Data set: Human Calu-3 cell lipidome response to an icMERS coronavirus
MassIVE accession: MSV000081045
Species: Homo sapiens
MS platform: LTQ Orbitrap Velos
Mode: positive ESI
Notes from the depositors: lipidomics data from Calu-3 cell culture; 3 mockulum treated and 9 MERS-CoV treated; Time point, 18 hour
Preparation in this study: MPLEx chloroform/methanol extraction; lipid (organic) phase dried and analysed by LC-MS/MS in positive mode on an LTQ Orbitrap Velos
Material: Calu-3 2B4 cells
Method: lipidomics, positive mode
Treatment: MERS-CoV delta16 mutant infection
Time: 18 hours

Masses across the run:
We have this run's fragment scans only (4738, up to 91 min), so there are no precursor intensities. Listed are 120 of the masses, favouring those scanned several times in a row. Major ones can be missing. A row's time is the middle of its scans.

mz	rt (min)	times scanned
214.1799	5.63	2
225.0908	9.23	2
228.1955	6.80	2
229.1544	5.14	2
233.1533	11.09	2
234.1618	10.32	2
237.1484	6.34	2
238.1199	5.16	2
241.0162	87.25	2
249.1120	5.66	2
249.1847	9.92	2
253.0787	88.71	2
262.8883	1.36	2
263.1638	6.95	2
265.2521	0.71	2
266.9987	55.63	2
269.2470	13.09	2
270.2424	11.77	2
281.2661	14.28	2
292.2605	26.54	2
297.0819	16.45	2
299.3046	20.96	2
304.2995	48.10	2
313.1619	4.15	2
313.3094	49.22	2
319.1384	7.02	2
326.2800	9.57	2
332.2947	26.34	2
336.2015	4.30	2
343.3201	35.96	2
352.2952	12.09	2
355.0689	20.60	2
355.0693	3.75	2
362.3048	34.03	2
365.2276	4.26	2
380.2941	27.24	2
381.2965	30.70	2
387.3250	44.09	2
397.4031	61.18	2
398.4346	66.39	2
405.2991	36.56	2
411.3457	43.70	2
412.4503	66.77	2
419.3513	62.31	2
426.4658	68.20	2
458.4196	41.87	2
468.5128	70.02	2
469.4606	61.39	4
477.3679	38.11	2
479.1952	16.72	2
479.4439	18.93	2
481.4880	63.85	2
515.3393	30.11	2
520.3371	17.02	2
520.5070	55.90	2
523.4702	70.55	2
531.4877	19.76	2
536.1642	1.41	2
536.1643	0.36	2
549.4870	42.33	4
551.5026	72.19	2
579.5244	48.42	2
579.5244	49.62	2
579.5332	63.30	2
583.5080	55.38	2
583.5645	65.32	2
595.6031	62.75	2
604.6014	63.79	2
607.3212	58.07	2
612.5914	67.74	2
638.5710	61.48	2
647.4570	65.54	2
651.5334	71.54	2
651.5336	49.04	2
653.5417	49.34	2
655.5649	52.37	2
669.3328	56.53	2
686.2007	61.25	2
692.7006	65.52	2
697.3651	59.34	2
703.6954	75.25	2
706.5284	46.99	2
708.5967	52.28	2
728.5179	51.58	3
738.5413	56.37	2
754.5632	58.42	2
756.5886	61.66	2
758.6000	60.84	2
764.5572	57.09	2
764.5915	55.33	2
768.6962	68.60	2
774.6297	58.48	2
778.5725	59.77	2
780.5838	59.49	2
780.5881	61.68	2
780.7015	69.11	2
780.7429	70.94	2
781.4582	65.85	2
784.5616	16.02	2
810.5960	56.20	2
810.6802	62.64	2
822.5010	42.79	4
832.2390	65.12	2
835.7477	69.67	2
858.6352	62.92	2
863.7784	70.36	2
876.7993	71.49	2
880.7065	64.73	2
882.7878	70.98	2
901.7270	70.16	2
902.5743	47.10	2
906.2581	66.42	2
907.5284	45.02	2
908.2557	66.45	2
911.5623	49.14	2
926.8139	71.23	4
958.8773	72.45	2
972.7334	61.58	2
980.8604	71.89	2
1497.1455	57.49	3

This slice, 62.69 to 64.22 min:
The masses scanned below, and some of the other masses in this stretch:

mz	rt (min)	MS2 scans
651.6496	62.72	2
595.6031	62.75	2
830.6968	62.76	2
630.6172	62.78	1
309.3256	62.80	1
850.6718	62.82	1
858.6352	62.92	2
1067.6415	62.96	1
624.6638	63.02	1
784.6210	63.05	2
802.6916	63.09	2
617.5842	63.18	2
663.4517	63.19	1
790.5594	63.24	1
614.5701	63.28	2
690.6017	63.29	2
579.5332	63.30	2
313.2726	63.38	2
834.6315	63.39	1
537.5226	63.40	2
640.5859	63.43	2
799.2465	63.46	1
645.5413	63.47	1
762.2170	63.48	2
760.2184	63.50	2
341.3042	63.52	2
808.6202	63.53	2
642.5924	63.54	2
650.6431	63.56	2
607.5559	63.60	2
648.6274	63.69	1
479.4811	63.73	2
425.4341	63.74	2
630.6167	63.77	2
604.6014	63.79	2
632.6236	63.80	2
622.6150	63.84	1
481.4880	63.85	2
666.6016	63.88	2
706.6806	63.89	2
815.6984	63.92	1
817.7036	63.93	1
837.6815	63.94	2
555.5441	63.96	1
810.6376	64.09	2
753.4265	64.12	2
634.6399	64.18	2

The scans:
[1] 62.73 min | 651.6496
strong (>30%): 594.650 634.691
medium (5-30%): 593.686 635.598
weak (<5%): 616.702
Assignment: Reads as inorganic or metal-containing ion. A better scan would help confirm this. Estimated probability 0.78.

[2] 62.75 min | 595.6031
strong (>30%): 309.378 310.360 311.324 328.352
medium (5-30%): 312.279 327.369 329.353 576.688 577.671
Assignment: Ion formula probably C38H77N2O2+. What was isolated is the M+2 isotope of that ion.

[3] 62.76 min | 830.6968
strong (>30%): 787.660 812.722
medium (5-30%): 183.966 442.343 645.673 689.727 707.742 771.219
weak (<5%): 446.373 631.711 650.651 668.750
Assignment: The ion is C48H97NO7P+. Estimated probability 0.91. Class: Glycerophospholipids. A better scan would help confirm this.
Assigned peaks: 442.343: C25H49NO3P+; 631.711: C45H91+ loss of C3H6NO7P; 787.660: C46H92O7P+ loss of C2H5N

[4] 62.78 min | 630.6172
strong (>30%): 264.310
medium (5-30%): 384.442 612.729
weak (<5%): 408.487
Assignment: The ion is C42H80NO2+. A better scan would help confirm this. Some main peaks are unassigned, so the spectrum may be mixed.

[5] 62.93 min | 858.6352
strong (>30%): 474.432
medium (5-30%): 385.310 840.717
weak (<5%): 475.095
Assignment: The ion is C51H89NO7P+. Estimated probability 0.96. Class: Glycerophospholipids. A better scan would help confirm this.
Assigned peaks: 385.310: C26H41O2+; 474.432: C31H56NO2+

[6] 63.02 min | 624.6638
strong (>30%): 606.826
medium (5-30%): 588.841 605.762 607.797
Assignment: The ion is C41H86NO2+. A better scan would help confirm this.

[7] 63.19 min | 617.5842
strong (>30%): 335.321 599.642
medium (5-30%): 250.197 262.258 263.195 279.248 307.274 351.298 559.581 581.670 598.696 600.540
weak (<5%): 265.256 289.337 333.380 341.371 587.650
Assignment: Ion formula probably C41H77O3+. A better scan would help confirm this. Some main peaks are unassigned, so the spectrum may be mixed.

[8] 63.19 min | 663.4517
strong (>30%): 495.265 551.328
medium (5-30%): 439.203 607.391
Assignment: Likely Tris(2,4-di-tert-butylphenyl)phosphate, CC(C)(C)c1ccc(OP(=O)(Oc2ccc(C(C)(C)C)cc2C(C)(C)C)Oc2ccc(C(C)(C)C)cc2C(C)(C)C)c(C(C)(C)C)c1 or a close isomer (C42H63O4P, [M+H]+). Estimated probability 0.75.
Assigned peaks: 439.203: C26H32O4P+; 495.265: C30H40O4P+ loss of C12H24; 551.328: C34H48O4P+ loss of C8H16; 607.391: C38H56O4P+ loss of C4H8
Chance of each structure for C42H63O4P [M+H]+: Tris(2,4-di-tert-butylphenyl)phosphate, CC(C)(C)c1ccc(OP(=O)(Oc2ccc(C(C)(C)C)cc2C(C)(C)C)Oc2ccc(C(C)(C)C)cc2C(C)(C)C)c(C(C)(C)C)c1: 0.40; tris(3,5-ditert-butylphenyl) phosphate, CC(C)(C)c1cc(OP(=O)(Oc2cc(C(C)(C)C)cc(C(C)(C)C)c2)Oc2cc(C(C)(C)C)cc(C(C)(C)C)c2)cc(C(C)(C)C)c1: 0.04; not listed: 0.56

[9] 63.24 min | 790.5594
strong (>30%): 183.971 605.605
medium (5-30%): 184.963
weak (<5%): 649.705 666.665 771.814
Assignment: The ion is C42H81NO10P+. A better scan would help confirm this.

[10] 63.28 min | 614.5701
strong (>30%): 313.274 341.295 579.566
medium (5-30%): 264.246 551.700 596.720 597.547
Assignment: Ion formula probably C37H76NO5+.

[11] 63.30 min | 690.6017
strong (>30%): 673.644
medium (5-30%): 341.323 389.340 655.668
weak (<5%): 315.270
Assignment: Reads as inorganic or metal-containing ion. Estimated probability 0.80.

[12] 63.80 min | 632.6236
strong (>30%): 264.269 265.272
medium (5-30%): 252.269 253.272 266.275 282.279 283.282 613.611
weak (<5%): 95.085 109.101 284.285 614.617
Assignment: Ion formula probably C42H80NO2+. What was isolated is the M+2 isotope of that ion.

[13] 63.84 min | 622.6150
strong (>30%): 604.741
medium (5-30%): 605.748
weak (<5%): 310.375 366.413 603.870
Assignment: Reads as inorganic or metal-containing ion. Estimated probability 0.65.

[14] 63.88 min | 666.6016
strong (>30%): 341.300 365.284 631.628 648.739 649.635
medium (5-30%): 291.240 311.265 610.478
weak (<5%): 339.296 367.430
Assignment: Ion formula probably C41H80NO5+. Some main peaks are unassigned, so the spectrum may be mixed.

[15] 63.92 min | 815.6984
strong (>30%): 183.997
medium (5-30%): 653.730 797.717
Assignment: Ion formula probably C47H96N2O6P+. Some main peaks are unassigned, so the spectrum may be mixed.

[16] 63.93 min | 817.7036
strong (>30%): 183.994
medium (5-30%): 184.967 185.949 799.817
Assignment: Ion formula probably C47H96N2O6P+. What was isolated is the M+2 isotope of that ion.

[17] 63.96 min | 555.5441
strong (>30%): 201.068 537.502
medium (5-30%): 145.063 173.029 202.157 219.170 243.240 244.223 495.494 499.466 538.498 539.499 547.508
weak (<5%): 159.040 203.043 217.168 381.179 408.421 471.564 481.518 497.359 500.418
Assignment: Ion formula probably C34H71N2O3+. A better scan would help confirm this.

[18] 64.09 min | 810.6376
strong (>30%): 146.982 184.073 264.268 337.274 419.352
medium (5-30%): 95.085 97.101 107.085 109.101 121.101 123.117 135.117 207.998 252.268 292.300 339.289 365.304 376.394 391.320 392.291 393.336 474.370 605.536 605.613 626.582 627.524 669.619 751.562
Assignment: Ion formula probably C47H89NO7P+. Estimated probability 0.59.
Assigned peaks: 95.085: C7H11+; 97.101: C7H13+; 107.085: C8H11+; 109.101: C8H13+; 121.101: C9H13+; 123.117: C9H15+; 135.117: C10H15+; 184.073: C5H15NO4P+; 252.268: C17H34N+; 264.268: C18H34N+; 292.300: C20H38N+; 337.274: C21H37O3+; 339.289: C21H39O3+; 365.304: C23H41O3+; 376.394: C26H50N+; 391.320: C25H43O3+; 392.291: C20H43NO4P+; 393.336: C25H45O3+; 419.352: C27H47O3+; 474.370: C26H53NO4P+; 627.524: C40H69NO4+•; 669.619: C45H81O3+ loss of C2H8NO4P; 751.562: C44H80O7P+ loss of C3H9N

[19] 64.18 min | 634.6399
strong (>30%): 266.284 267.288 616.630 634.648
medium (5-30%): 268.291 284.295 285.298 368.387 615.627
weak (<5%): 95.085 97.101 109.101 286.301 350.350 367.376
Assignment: Ion formula probably C42H82NO2+. What was isolated is the M+2 isotope of that ion.

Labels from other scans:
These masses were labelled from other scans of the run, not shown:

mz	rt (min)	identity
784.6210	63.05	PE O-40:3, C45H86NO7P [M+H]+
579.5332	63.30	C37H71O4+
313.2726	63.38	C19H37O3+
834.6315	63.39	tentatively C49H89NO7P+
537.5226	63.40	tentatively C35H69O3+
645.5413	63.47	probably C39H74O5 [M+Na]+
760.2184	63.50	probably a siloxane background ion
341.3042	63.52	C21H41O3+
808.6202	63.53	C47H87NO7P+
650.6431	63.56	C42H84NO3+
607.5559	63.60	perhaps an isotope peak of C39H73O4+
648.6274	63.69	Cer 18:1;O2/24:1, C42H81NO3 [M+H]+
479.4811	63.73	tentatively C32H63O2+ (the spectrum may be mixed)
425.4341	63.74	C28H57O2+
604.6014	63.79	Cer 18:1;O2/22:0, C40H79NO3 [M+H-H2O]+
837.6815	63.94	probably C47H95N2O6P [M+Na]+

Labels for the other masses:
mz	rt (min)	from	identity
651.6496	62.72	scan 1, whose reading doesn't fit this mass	no label
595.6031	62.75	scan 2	perhaps an isotope peak of C38H77N2O2+
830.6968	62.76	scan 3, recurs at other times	probably C48H97NO7P+ (perhaps background, or a peak's tail)
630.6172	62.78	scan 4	probably C42H80NO2+ (the spectrum may be mixed)
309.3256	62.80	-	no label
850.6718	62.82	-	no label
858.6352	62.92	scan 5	probably C51H89NO7P+
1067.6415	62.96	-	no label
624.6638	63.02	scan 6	probably C41H86NO2+
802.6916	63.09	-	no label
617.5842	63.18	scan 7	tentatively C41H77O3+ (the spectrum may be mixed)
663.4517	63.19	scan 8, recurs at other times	likely Tris(2,4-di-tert-butylphenyl)phosphate or an isomer, C42H63O4P [M+H]+, usually a lab contaminant (perhaps background, or a peak's tail)
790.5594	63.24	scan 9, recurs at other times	probably C42H81NO10P+ (perhaps background, or a peak's tail)
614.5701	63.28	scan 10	tentatively C37H76NO5+
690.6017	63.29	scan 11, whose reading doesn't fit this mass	no label
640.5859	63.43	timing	probably [M+NH4]+ of the molecule that gives 645.5413 (C39H74O5)
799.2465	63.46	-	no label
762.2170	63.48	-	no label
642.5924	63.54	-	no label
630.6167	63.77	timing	probably [M+H-H2O]+ of the molecule that gives 648.6274 (Cer 18:1;O2/24:1)
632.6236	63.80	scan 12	perhaps an isotope peak of C42H80NO2+
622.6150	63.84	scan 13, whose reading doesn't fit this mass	no label
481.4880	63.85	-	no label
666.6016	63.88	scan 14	tentatively C41H80NO5+ (the spectrum may be mixed)
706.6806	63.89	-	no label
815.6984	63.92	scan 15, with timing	probably [M+H]+ of the molecule that gives 837.6815 (C47H95N2O6P)
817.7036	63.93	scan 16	perhaps an isotope peak of C47H96N2O6P+
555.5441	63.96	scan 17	tentatively C34H71N2O3+
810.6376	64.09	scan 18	tentatively C47H89NO7P+
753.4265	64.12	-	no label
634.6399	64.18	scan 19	perhaps an isotope peak of C42H82NO2+

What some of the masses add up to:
- At 63.47 min, 2 masses probably come from one molecule, C39H74O5: 645.5413 [M+Na]+ and 640.5859 [M+NH4]+.
- At 63.69 min, 2 masses probably come from one molecule, Cer 18:1;O2/24:1 (C42H81NO3): 648.6274 [M+H]+ and 630.6167 [M+H-H2O]+.
- At 63.94 min, 2 masses probably come from one molecule, C47H95N2O6P: 837.6815 [M+Na]+ and 815.6984 [M+H]+.